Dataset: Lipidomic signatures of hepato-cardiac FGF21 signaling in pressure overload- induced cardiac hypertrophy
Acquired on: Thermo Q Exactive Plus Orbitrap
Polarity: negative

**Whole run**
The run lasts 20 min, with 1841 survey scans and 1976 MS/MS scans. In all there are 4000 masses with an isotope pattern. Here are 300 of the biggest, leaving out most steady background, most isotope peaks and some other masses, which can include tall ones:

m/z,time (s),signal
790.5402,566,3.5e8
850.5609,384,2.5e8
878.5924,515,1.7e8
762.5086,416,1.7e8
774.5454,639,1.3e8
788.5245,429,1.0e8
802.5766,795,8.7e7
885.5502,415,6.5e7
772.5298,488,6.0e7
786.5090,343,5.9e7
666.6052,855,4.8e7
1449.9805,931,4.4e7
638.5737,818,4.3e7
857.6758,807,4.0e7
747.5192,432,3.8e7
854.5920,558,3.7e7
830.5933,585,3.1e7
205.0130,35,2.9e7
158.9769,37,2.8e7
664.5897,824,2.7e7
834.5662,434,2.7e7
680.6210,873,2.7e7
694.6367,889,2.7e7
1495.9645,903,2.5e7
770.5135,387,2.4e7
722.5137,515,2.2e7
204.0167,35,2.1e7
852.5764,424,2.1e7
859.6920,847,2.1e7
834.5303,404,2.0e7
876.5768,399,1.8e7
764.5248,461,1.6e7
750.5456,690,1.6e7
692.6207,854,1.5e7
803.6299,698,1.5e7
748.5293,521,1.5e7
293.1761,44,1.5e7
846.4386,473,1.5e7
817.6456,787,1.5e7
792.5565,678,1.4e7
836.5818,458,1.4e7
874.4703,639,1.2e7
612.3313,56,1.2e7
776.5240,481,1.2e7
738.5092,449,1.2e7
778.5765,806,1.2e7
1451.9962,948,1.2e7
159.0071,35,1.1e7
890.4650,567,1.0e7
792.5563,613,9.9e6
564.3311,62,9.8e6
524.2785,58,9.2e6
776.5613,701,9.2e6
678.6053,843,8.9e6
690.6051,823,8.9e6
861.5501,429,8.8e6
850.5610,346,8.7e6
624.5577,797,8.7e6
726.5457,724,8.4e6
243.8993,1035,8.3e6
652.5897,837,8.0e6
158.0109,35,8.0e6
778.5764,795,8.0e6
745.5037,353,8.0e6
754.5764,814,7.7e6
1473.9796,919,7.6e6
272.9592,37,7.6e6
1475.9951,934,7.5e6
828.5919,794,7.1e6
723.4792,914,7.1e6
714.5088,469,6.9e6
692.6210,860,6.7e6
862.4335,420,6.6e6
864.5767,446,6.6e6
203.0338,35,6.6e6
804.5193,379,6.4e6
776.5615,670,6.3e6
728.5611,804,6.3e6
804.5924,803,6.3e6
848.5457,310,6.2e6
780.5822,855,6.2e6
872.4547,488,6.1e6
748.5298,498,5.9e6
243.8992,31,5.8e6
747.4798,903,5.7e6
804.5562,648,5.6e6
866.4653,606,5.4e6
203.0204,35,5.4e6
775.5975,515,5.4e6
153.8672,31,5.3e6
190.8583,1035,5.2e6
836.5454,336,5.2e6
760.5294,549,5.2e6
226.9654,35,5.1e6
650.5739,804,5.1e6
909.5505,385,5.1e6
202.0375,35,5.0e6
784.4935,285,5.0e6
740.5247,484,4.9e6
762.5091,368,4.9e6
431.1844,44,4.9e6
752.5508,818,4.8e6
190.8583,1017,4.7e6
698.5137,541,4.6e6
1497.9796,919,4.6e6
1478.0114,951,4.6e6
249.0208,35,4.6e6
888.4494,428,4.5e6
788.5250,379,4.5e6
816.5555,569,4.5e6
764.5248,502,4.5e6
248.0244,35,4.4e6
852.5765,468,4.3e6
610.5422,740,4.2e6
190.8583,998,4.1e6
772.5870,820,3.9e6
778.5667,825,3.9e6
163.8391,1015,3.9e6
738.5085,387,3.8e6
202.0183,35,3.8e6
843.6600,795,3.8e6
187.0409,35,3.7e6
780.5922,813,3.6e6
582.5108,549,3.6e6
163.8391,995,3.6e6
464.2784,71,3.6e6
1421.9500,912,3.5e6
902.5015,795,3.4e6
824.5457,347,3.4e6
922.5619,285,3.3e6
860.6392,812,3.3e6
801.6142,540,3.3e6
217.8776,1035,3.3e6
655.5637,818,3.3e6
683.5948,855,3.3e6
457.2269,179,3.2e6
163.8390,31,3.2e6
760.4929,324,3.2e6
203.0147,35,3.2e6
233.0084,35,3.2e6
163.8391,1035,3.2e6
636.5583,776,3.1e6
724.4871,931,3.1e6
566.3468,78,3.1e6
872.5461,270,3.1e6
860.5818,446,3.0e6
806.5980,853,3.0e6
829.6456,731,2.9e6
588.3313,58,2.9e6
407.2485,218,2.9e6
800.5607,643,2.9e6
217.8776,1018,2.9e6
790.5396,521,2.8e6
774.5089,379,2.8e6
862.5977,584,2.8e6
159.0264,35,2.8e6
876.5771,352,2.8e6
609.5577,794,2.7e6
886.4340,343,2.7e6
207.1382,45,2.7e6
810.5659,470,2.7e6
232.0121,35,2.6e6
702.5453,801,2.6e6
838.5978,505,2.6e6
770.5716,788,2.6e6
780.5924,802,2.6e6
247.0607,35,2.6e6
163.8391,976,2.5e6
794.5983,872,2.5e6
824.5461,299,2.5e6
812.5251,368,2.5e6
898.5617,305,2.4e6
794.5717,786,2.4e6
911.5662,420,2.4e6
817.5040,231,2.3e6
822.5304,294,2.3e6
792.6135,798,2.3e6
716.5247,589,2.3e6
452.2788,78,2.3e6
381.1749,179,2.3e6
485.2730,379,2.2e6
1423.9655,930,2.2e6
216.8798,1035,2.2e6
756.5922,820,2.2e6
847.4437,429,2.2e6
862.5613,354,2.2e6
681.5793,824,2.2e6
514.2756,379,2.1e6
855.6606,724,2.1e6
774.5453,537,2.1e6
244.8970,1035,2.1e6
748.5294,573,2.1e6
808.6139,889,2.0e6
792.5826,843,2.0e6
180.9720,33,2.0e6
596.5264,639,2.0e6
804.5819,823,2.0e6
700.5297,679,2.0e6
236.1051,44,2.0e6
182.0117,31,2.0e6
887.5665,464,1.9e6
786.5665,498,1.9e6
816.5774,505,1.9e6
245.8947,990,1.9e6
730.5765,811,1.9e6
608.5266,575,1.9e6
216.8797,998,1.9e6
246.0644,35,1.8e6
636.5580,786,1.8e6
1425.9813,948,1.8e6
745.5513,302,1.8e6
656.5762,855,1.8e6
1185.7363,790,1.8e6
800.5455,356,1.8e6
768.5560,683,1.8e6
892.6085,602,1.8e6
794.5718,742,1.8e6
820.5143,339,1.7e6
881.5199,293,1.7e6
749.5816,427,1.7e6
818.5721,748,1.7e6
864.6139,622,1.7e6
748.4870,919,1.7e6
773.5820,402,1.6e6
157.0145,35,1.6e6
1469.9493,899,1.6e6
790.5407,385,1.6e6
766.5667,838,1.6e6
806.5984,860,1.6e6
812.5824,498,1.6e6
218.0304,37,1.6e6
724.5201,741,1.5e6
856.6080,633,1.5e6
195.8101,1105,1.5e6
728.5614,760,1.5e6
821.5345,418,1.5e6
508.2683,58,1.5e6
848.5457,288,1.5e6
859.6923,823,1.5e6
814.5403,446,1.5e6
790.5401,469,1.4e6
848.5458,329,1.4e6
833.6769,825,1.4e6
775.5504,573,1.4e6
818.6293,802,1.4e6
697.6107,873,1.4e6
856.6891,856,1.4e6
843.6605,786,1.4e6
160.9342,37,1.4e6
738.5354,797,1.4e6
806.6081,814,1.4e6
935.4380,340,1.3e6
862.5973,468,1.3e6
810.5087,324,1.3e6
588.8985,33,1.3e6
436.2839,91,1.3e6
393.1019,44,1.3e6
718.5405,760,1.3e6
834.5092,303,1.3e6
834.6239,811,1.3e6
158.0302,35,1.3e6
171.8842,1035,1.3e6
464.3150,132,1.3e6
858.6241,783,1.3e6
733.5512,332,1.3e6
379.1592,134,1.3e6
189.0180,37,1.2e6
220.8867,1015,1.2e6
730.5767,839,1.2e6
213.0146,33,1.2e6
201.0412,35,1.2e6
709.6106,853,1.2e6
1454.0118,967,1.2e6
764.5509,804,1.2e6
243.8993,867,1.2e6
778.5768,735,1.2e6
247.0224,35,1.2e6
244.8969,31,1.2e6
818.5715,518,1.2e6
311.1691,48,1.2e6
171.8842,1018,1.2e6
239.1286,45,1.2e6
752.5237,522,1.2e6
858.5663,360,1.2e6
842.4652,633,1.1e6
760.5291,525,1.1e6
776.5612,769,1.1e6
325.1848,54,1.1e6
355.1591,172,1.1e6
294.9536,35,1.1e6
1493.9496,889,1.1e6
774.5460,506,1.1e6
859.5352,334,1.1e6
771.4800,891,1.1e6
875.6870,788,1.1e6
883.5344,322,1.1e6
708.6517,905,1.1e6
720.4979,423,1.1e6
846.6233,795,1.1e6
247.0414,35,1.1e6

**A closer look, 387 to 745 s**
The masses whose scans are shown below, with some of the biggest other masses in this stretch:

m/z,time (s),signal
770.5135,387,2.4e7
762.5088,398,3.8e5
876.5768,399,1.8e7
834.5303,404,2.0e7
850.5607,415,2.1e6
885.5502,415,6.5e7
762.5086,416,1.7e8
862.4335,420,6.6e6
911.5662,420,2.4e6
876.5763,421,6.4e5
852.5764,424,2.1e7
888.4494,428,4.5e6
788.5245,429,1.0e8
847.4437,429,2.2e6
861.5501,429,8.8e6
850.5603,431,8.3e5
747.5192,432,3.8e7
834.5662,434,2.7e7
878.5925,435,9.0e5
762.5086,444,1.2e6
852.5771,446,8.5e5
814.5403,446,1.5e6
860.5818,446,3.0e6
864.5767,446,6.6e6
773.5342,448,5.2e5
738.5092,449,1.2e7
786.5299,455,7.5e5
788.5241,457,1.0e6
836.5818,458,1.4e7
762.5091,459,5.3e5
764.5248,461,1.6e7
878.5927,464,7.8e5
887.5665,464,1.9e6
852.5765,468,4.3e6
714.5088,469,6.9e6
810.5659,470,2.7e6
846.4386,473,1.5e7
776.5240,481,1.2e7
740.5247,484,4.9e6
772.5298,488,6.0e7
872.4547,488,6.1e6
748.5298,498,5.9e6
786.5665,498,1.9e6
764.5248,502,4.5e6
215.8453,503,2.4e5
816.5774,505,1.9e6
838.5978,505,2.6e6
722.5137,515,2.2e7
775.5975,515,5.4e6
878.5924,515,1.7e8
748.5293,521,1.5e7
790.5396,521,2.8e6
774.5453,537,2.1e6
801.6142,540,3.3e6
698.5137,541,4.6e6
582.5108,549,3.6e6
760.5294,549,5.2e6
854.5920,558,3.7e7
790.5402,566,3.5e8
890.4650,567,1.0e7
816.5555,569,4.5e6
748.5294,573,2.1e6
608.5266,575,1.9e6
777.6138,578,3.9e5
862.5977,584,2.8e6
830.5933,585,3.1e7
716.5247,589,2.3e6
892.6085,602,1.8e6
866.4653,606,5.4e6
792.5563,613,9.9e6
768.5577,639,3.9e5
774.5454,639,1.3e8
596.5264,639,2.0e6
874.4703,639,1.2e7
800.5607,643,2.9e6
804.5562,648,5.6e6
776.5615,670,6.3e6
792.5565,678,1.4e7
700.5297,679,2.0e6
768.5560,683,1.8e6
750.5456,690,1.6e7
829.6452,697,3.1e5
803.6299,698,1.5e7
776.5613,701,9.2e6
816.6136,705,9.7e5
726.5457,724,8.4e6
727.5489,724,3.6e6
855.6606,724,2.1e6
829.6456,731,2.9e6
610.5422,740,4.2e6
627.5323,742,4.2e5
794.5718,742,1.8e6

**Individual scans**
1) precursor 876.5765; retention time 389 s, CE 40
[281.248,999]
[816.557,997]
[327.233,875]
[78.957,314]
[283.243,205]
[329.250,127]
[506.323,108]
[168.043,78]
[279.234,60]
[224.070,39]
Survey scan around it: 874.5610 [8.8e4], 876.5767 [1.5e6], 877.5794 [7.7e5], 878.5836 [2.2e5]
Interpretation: The fragments point to phosphatidylcholine: PC 18:1_22:6, C48H82NO8P, [M+HCOO]-.
Assigned peaks: 168.043 = C4H11NO4P- | 281.248 = C18H33O2- | 283.243 = C21H31- | 327.233 = C22H31O2-

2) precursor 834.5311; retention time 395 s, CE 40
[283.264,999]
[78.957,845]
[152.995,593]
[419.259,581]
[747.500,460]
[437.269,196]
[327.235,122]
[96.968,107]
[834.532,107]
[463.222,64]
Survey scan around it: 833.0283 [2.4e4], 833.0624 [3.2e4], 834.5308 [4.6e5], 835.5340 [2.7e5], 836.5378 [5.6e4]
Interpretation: Ion formula C46H77NO10P-; adduct and structure open. Confidence 1.00. Likely class: Glycerophospholipids.
Assigned peaks: 152.995 = C3H6O5P- | 283.264 = C18H35O2- | 419.259 = C28H35O3- | 437.269 = C28H37O4- | 834.532 = C46H77NO10P- precursor

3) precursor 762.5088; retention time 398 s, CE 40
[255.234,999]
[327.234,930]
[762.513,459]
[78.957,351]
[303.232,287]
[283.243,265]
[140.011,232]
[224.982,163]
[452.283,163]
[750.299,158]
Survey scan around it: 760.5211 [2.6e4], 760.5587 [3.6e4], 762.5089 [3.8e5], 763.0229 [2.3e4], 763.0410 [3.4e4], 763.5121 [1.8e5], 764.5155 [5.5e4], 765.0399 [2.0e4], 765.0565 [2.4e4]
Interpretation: PE 16:0_22:6, C43H74NO8P, [M-H]-; phosphatidylethanolamine by its class-specific fragments.
Assigned peaks: 140.011 = C6H4O4-• | 255.234 = C16H31O2- | 283.243 = C21H31- | 303.232 = C20H31O2- | 762.513 = C43H73NO8P- precursor

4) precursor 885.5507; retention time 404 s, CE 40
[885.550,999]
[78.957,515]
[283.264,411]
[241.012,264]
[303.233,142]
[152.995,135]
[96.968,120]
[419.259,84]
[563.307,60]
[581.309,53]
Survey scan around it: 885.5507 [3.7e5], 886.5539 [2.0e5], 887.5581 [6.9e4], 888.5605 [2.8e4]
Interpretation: Level 3: PI 18:0_20:4 | C47H83O13P | [M-H]-. Chain lengths come from the fragments; sn-positions and double-bond positions are open.
Assigned peaks: 152.995 = C3H6O5P- | 241.012 = C6H10O8P- | 283.264 = C18H35O2- | 303.233 = C20H31O2- | 419.259 = C28H35O3- | 581.309 = C27H50O11P- | 885.550 = C47H82O13P- precursor

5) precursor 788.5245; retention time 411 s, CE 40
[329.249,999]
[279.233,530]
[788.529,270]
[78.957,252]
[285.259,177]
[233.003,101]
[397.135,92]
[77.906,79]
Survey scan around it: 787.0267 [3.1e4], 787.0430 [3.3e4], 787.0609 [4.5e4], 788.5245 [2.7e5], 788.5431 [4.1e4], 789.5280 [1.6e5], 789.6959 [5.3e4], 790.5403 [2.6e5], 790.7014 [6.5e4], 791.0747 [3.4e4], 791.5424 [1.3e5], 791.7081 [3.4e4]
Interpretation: Likely formula C45H76NO8P ([M-H]-, ion C45H75NO8P-). Confidence 0.98.
Assigned peaks: 279.233 = C18H31O2- | 285.259 = C21H33- | 329.249 = C22H33O2- | 788.529 = C45H75NO8P- precursor

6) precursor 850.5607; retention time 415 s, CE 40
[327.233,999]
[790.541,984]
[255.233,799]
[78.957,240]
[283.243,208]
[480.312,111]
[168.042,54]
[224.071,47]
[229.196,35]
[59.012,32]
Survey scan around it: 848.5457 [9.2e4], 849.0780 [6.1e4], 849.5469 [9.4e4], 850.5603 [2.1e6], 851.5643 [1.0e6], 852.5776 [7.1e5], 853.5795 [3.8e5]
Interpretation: The fragments point to phosphatidylcholine: PC 16:0_22:6, C46H80NO8P, [M+HCOO]-.
Assigned peaks: 168.042 = C4H11NO4P- | 224.071 = C14H10NO2- | 255.233 = C16H31O2- | 283.243 = C21H31- | 327.233 = C22H31O2- | 480.312 = C30H42NO4-

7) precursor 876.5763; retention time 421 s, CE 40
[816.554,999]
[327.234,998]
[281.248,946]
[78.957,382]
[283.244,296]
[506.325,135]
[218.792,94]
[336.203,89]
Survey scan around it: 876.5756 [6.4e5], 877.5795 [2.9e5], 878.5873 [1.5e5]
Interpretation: [M+HCOO]- of PC 18:1_22:6, C48H82NO8P (rule-based lipid annotation).
Assigned peaks: 281.248 = C18H33O2- | 283.244 = C21H31- | 336.203 = C15H30NO7- | 506.325 = C25H49NO7P- | 816.554 = C47H79NO8P- (loss of C2H4O2)

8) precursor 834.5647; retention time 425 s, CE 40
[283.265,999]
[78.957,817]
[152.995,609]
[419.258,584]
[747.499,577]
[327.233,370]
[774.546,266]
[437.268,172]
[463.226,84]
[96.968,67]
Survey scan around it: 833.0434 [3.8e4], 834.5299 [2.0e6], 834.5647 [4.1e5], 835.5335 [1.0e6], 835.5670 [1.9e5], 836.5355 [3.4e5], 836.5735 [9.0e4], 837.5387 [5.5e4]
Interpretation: Ion formula C47H81NO9P-; adduct and structure open. Confidence 0.95. Likely class: Glycerophospholipids.
Assigned peaks: 152.995 = C3H6O5P- | 283.265 = C18H35O2- | 327.233 = C22H31O2- | 419.258 = C28H35O3- | 437.268 = C21H42O7P- | 463.226 = C25H36O6P- | 747.499 = C46H70NO5P-•

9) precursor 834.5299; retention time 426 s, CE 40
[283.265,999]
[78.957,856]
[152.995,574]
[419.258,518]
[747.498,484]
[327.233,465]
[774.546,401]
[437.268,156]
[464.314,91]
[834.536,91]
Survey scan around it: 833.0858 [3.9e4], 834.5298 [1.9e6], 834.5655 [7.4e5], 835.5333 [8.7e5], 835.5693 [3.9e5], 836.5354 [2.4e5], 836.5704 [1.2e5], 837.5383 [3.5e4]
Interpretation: [M-H]- of PS 18:0_22:6, C46H78NO10P (rule-based lipid annotation).
Assigned peaks: 152.995 = C3H6O5P- | 327.233 = C22H31O2- | 419.258 = C28H35O3- | 464.314 = C23H47NO6P- | 834.536 = C46H77NO10P- precursor

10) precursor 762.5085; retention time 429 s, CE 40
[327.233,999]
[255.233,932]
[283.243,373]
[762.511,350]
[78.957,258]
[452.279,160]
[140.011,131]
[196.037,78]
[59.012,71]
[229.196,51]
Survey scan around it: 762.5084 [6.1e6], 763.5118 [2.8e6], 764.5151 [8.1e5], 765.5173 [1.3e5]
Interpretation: The fragments point to phosphatidylethanolamine: PE 16:0_22:6, C43H74NO8P, [M-H]-.
Assigned peaks: 140.011 = C2H7NO4P- | 196.037 = C5H11NO5P- | 229.196 = C17H25- | 255.233 = C16H31O2- | 283.243 = C21H31- | 327.233 = C22H31O2- | 762.511 = C43H73NO8P- precursor

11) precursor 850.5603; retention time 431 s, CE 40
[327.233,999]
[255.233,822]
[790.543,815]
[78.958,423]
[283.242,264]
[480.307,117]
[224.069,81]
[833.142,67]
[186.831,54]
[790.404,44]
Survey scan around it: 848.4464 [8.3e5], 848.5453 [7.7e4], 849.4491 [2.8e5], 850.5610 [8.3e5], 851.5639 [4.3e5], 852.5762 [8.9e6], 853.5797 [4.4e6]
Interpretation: [M+HCOO]- of PC 38:6, C46H80NO8P. Confidence 0.91.
Assigned peaks: 224.069 = C7H15NO5P- | 255.233 = C16H31O2- | 283.242 = C21H31- | 327.233 = C22H31O2-

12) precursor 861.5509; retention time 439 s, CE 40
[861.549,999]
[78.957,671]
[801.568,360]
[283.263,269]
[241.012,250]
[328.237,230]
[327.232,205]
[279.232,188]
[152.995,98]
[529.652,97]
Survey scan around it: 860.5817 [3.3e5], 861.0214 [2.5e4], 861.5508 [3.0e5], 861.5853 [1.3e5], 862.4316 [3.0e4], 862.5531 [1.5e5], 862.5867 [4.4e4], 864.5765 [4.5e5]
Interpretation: Fragments are those of a phosphatidylinositol. Mass fits PI 18:0_18:2, C45H83O13P, as [M-H]-. Chain lengths come from the fragments; sn-positions and double-bond positions are open.
Assigned peaks: 152.995 = C3H6O5P- | 241.012 = C6H10O8P- | 279.232 = C18H31O2- | 283.263 = C18H35O2- | 327.232 = C22H31O2- | 861.549 = C45H82O13P- precursor

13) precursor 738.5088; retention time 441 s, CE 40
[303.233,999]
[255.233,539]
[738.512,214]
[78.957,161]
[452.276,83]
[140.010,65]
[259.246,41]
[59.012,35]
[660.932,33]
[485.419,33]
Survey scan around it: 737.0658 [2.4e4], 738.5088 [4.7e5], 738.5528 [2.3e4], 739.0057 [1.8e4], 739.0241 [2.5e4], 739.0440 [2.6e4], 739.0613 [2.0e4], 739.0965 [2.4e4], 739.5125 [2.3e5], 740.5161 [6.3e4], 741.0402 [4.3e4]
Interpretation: Level 3: PE 16:0_20:4 | C41H74NO8P | [M-H]-.
Assigned peaks: 255.233 = C16H31O2- | 303.233 = C20H31O2- | 738.512 = C41H73NO8P- precursor

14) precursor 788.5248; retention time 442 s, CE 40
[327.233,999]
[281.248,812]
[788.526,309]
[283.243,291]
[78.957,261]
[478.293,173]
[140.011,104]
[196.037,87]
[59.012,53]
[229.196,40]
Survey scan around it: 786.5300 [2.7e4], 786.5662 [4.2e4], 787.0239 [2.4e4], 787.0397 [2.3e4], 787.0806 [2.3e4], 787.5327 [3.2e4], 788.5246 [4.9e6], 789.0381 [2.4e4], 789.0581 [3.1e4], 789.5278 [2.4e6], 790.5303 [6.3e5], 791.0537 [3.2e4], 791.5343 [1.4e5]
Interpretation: PE 18:1_22:6, C45H76NO8P, [M-H]-; phosphatidylethanolamine by its class-specific fragments.
Assigned peaks: 140.011 = C6H4O4-• | 196.037 = C5H11NO5P- | 281.248 = C18H33O2- | 283.243 = C21H31- | 327.233 = C22H31O2- | 478.293 = C23H45NO7P- | 788.526 = C45H75NO8P- precursor

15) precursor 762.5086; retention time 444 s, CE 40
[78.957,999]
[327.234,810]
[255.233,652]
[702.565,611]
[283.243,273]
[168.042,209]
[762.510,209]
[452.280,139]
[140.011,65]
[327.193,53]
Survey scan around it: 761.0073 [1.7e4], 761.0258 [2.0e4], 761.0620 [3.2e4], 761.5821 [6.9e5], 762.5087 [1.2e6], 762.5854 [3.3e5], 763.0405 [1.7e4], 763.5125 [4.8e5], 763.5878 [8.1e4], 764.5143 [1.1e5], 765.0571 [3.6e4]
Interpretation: The fragments point to phosphatidylethanolamine: PE 16:0_22:6, C43H74NO8P, [M-H]-. Chain lengths come from the fragments; sn-positions and double-bond positions are open.
Assigned peaks: 140.011 = C2H7NO4P- | 168.042 = C8H8O4-• | 255.233 = C16H31O2- | 283.243 = C21H31- | 327.193 = C14H32O6P- | 327.234 = C22H31O2- | 452.280 = C28H38NO4- | 762.510 = C43H73NO8P- precursor

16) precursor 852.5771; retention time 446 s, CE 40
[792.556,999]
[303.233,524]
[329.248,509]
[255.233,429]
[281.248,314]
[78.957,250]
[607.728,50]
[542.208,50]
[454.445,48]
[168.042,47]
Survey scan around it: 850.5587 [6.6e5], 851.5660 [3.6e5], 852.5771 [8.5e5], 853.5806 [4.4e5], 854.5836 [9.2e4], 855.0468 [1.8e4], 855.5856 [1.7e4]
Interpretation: Fragments are those of a phosphatidylcholine. Mass fits PC 38:5, C46H82NO8P, as [M+HCOO]-.
Assigned peaks: 168.042 = C4H11NO4P- | 255.233 = C16H31O2- | 281.248 = C18H33O2- | 303.233 = C20H31O2- | 329.248 = C22H33O2- | 792.556 = C45H79NO8P- (loss of C2H4O2)

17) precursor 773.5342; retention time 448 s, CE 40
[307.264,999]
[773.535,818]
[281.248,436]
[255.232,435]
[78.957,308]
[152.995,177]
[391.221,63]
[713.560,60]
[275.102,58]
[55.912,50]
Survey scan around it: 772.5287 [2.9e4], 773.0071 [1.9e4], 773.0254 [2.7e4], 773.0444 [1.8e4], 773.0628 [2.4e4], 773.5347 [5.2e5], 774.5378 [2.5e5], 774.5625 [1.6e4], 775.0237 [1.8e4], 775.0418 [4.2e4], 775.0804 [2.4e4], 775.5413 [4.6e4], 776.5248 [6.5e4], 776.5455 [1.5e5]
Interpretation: phosphatidylglycerol (or its isomer BMP); PG 36:2; C42H79O10P; [M-H]-. Sum composition; the individual chains are not resolved.
Assigned peaks: 152.995 = C3H6O5P- | 255.232 = C16H31O2- | 281.248 = C18H33O2- | 307.264 = C20H35O2- | 773.535 = C42H78O10P- precursor

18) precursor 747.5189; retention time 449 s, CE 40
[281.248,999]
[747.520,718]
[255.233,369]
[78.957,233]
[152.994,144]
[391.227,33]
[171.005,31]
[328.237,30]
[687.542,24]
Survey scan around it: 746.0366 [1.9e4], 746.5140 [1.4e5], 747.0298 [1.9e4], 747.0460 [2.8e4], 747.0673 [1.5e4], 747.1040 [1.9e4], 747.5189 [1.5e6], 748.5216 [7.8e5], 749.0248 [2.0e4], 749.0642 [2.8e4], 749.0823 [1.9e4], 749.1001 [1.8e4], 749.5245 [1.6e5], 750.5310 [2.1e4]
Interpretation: The fragments point to phosphatidylglycerol (or its isomer BMP): PG 16:0_18:1, C40H77O10P, [M-H]-.
Assigned peaks: 255.233 = C16H31O2- | 281.248 = C18H33O2- | 747.520 = C40H76O10P- precursor

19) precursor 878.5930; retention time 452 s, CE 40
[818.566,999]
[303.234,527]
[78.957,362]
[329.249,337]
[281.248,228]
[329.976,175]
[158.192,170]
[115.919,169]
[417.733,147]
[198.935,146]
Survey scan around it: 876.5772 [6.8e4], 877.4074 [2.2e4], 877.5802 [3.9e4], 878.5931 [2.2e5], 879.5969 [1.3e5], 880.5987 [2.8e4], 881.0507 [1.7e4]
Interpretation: phosphatidylcholine; PC 18:1_22:5; C48H84NO8P; [M+HCOO]-.
Assigned peaks: 281.248 = C18H33O2- | 329.249 = C22H33O2-

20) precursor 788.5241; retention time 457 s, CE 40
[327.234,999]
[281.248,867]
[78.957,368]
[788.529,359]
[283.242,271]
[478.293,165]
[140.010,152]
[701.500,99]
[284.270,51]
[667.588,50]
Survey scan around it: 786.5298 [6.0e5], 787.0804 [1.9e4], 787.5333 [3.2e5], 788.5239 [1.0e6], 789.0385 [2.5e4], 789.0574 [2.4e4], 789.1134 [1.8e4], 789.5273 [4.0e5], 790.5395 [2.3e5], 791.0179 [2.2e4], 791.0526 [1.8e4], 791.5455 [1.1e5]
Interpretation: Fragments are those of a phosphatidylethanolamine. Mass fits PE 18:1_22:6, C45H76NO8P, as [M-H]-. Double-bond positions are not determined.
Assigned peaks: 140.010 = C6H4O4-• | 281.248 = C18H33O2- | 283.242 = C21H31- | 327.234 = C22H31O2- | 478.293 = C23H45NO7P- | 788.529 = C45H75NO8P- precursor

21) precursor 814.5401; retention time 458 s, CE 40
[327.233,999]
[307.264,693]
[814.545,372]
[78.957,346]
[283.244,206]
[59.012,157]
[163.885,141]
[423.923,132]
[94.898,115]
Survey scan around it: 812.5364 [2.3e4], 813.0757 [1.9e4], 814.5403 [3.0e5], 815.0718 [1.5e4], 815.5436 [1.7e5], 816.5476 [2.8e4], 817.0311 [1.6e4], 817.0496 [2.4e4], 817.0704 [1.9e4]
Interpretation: Likely formula C47H78NO8P ([M-H]-, ion C47H77NO8P-). Confidence 0.97. Likely class: Glycerophospholipids.
Assigned peaks: 307.264 = C20H35O2- | 327.233 = C22H31O2- | 814.545 = C47H77NO8P- precursor

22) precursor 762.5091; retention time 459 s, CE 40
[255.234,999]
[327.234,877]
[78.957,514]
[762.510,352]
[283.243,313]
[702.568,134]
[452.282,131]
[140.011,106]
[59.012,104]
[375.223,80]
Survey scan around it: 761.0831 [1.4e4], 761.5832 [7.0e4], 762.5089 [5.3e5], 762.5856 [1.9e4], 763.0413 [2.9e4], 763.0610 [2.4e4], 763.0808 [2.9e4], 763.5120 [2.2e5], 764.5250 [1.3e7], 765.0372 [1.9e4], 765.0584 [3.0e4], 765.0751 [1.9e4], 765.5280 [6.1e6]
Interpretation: Lipid: PE 16:0_22:6 (C43H74NO8P, [M-H]-).
Assigned peaks: 140.011 = C2H7NO4P- | 255.234 = C16H31O2- | 283.243 = C21H31- | 762.510 = C43H73NO8P- precursor

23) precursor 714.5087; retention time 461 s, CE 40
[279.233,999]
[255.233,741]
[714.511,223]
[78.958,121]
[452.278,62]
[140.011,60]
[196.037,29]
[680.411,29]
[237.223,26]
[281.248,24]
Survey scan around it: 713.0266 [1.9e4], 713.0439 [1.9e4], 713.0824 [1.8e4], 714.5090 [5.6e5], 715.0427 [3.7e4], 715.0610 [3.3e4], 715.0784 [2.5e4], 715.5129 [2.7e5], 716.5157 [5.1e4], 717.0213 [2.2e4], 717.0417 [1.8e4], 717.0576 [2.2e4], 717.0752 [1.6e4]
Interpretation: Fragments are those of a phosphatidylethanolamine. Mass fits PE 16:0_18:2, C39H74NO8P, as [M-H]-. Double-bond positions are not determined.
Assigned peaks: 140.011 = C2H7NO4P- | 255.233 = C16H31O2- | 279.233 = C18H31O2- | 452.278 = C21H43NO7P- | 714.511 = C39H73NO8P- precursor

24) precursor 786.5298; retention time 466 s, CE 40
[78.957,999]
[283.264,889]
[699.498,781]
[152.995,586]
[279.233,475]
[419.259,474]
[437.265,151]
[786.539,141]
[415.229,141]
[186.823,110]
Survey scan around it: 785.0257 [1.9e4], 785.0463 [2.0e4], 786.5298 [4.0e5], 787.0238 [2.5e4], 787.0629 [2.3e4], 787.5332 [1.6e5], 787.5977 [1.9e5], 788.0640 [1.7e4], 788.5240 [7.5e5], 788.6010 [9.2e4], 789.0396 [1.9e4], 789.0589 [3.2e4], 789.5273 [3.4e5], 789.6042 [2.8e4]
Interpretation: The fragments point to phosphatidylserine: PS 18:0_18:2, C42H78NO10P, [M-H]-.
Assigned peaks: 152.995 = C3H6O5P- | 279.233 = C18H31O2- | 283.264 = C18H35O2- | 419.259 = C28H35O3- | 699.498 = C39H72O8P- (loss of C3H5NO2)

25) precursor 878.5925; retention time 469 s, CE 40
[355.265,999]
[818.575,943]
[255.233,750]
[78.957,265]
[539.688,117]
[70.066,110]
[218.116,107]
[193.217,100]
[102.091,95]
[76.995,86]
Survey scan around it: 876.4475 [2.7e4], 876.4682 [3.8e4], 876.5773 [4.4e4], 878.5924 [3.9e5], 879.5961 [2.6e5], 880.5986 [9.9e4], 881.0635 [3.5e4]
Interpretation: Likely formula C48H84NO8P ([M+HCOO]-, ion C49H85NO10P-). Confidence 0.95.
Assigned peaks: 70.066 = C4H8N- | 255.233 = C16H31O2-

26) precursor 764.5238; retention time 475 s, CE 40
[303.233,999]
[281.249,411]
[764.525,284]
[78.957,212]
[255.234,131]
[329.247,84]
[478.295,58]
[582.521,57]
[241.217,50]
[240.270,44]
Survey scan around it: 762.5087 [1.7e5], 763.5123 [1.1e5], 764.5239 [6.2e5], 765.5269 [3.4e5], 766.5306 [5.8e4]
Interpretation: Likely formula C43H76NO8P ([M-H]-, ion C43H75NO8P-). Confidence 0.97. Likely class: Glycerophospholipids.
Assigned peaks: 240.270 = C16H34N- | 241.217 = C15H29O2- | 281.249 = C18H33O2- | 303.233 = C20H31O2- | 764.525 = C43H75NO8P- precursor

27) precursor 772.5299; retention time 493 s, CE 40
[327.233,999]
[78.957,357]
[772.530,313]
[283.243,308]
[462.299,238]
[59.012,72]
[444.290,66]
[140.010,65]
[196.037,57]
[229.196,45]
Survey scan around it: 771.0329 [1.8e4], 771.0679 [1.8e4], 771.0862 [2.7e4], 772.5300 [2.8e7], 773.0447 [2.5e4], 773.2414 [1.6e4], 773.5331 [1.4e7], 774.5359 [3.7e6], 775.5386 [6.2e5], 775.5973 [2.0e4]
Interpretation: Ion formula C45H75NO7P-; adduct and structure open. Confidence 1.00.
Assigned peaks: 196.037 = C5H11NO5P- | 229.196 = C17H25- | 283.243 = C21H31- | 327.233 = C22H31O2- | 462.299 = C23H45NO6P- | 772.530 = C45H75NO7P- precursor

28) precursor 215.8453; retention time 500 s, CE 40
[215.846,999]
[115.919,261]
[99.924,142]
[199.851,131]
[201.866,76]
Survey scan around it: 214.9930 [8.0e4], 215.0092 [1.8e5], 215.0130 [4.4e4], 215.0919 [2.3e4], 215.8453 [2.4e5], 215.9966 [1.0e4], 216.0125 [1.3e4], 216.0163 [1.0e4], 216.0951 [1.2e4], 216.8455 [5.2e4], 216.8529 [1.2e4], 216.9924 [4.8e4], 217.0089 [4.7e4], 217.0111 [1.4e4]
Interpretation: Reads as inorganic or metal-containing ion. Confidence 0.80.

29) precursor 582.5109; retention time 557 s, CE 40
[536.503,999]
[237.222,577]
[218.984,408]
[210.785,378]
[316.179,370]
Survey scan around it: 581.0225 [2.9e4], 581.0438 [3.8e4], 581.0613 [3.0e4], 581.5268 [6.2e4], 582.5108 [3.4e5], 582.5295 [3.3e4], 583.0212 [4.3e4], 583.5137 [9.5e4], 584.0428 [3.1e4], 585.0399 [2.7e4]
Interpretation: Ion formula C35H68NO5-; adduct and structure open. Confidence 0.92.
Assigned peaks: 237.222 = C16H29O- | 536.503 = C34H66NO3- (loss of CH2O2)

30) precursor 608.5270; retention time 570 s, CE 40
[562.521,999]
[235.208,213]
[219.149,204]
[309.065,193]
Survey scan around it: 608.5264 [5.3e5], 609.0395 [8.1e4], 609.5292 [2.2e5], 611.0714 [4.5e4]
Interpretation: Ion formula C37H70NO5-; adduct and structure open. Confidence 0.91.
Assigned peaks: 562.521 = C36H68NO3- (loss of CH2O2)

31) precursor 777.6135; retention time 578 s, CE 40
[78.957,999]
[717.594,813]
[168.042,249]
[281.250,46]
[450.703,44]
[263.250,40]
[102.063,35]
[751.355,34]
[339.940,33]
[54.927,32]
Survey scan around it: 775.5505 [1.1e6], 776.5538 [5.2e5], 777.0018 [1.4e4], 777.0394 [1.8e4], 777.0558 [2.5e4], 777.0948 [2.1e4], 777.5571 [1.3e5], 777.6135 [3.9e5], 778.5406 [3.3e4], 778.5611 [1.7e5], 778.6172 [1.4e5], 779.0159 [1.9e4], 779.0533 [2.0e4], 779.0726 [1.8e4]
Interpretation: sphingomyelin; SM 36:0;O2; C41H85N2O6P; [M+HCOO]-.
Assigned peaks: 168.042 = C4H11NO4P-

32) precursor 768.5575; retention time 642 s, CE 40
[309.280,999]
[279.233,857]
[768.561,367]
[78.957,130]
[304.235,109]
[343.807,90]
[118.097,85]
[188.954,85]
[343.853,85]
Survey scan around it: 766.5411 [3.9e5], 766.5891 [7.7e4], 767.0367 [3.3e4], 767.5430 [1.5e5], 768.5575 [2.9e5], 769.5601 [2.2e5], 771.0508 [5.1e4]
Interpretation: Likely formula C43H80NO8P ([M-H]-, ion C43H79NO8P-). Confidence 0.97.
Assigned peaks: 279.233 = C18H31O2- | 309.280 = C20H37O2- | 768.561 = C43H79NO8P- precursor

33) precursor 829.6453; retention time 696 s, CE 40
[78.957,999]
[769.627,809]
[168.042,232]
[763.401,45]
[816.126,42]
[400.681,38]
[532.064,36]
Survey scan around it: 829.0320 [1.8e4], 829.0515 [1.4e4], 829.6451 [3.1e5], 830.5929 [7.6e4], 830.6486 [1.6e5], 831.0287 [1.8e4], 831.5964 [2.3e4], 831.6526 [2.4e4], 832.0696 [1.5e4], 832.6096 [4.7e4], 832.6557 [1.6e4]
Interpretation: Ion formula C46H90N2O8P-; adduct and structure open.

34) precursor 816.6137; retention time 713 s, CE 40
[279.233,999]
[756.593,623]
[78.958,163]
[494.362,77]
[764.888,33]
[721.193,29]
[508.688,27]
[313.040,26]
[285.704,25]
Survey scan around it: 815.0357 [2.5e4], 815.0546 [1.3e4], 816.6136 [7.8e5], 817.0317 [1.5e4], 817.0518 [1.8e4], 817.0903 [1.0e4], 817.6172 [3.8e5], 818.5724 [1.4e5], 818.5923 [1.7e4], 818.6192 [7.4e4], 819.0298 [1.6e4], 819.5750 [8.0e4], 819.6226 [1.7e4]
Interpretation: Likely formula C44H86NO7P ([M+HCOO]-, ion C45H87NO9P-). Confidence 0.96.
Assigned peaks: 279.233 = C18H31O2- | 494.362 = C25H53NO6P-

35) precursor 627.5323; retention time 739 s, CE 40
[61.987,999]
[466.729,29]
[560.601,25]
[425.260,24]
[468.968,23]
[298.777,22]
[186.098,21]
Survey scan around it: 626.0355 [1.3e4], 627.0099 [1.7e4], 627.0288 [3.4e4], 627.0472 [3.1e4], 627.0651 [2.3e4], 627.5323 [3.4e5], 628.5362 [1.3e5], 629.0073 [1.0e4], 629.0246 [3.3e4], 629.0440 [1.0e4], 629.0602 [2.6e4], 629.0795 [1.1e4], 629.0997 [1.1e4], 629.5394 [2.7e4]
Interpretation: Reads as inorganic or metal-containing ion. Confidence 0.65.

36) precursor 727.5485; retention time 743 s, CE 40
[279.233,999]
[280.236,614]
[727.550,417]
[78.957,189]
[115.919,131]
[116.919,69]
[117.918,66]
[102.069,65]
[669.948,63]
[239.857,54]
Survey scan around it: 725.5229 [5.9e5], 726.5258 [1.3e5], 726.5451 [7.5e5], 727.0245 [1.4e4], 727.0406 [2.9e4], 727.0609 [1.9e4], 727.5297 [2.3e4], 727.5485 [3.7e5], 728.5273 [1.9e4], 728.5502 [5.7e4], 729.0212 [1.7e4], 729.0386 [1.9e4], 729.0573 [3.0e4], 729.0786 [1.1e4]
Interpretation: Probably PE O-36:3, C41H78NO7P, as [M-H]-. The selected precursor is its M+1 isotope peak. Confidence 0.90.

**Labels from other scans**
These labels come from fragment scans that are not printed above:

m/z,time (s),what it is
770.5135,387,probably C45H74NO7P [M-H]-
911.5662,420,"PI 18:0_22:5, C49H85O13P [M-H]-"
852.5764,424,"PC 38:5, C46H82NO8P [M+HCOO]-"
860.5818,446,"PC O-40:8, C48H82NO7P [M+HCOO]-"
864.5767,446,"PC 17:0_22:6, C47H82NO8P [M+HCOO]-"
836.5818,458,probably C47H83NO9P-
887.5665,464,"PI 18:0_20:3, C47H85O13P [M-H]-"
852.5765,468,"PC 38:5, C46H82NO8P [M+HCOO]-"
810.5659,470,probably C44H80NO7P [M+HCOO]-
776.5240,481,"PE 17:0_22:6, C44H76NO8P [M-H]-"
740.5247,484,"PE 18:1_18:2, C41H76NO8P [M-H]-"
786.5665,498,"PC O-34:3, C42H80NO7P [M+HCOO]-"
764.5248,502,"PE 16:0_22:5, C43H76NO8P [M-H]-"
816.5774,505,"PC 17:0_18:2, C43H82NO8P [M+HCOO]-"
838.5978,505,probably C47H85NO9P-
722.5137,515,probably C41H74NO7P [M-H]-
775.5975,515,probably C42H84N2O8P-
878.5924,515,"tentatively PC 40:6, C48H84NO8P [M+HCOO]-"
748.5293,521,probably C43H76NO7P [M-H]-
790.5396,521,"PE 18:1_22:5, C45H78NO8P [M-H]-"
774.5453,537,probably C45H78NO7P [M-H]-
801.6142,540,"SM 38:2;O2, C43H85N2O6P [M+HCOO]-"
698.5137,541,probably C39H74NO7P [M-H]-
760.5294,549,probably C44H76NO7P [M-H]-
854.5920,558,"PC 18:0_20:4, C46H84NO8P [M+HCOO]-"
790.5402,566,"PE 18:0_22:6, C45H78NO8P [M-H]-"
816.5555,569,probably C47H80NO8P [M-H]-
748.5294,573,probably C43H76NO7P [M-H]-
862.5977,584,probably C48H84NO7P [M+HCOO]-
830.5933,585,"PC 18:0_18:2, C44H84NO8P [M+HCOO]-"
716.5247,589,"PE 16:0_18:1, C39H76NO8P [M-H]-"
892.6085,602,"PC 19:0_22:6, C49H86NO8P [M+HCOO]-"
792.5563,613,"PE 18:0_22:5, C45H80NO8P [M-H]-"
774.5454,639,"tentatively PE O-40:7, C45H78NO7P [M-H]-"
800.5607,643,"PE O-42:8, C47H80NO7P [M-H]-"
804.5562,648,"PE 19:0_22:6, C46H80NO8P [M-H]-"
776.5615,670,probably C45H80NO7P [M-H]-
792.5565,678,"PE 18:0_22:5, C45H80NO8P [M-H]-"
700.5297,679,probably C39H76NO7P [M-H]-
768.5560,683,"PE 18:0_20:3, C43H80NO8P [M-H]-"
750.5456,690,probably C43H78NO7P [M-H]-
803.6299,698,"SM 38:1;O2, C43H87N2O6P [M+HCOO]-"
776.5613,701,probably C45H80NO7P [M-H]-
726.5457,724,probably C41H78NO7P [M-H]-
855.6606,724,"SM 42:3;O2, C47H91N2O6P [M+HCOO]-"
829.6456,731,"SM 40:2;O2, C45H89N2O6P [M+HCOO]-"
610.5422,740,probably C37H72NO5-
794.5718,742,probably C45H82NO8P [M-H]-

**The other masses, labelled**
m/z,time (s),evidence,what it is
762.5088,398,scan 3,"PE 16:0_22:6, C43H74NO8P [M-H]-"
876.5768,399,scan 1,"PC 18:1_22:6, C48H82NO8P [M+HCOO]-"
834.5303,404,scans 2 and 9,"PS 18:0_22:6, C46H78NO10P [M-H]-"
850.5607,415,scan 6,"PC 16:0_22:6, C46H80NO8P [M+HCOO]-"
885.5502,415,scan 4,"PI 18:0_20:4, C47H83O13P [M-H]-"
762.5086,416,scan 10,"PE 16:0_22:6, C43H74NO8P [M-H]-"
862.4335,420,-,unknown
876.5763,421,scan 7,"PC 18:1_22:6, C48H82NO8P [M+HCOO]-"
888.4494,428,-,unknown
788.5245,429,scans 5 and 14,"PE 18:1_22:6, C45H76NO8P [M-H]-"
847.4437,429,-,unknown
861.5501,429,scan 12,"PI 18:0_18:2, C45H83O13P [M-H]-"
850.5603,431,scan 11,"PC 38:6, C46H80NO8P [M+HCOO]-"
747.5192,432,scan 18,"PG 16:0_18:1 or its isomer BMP, C40H77O10P [M-H]-"
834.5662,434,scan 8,C47H81NO9P-
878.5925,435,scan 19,"PC 18:1_22:5, C48H84NO8P [M+HCOO]-"
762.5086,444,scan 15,"PE 16:0_22:6, C43H74NO8P [M-H]-"
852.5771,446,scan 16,"PC 38:5, C46H82NO8P [M+HCOO]-"
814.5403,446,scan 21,probably C47H78NO8P [M-H]-
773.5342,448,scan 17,"PG 36:2 or its isomer BMP, C42H79O10P [M-H]-"
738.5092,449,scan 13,"PE 16:0_20:4, C41H74NO8P [M-H]-"
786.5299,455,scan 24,"PS 18:0_18:2, C42H78NO10P [M-H]-"
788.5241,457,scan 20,"PE 18:1_22:6, C45H76NO8P [M-H]-"
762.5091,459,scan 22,"PE 16:0_22:6, C43H74NO8P [M-H]-"
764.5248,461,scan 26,probably C43H76NO8P [M-H]-
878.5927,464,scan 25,probably C48H84NO8P [M+HCOO]-
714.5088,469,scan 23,"PE 16:0_18:2, C39H74NO8P [M-H]-"
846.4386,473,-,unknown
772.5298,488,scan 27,C45H75NO7P-
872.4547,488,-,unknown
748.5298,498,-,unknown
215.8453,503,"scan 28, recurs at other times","probably an inorganic or metal-containing ion (perhaps background, or a peak's tail)"
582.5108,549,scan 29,C35H68NO5-
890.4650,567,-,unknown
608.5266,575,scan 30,C37H70NO5-
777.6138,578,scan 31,"SM 36:0;O2, C41H85N2O6P [M+HCOO]-"
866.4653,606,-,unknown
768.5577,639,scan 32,probably C43H80NO8P [M-H]-
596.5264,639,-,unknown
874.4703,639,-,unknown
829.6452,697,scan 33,probably C46H90N2O8P-
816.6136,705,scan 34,probably C44H86NO7P [M+HCOO]-
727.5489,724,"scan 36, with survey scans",probably an isotope peak of 726.5457
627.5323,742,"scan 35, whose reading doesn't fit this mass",unknown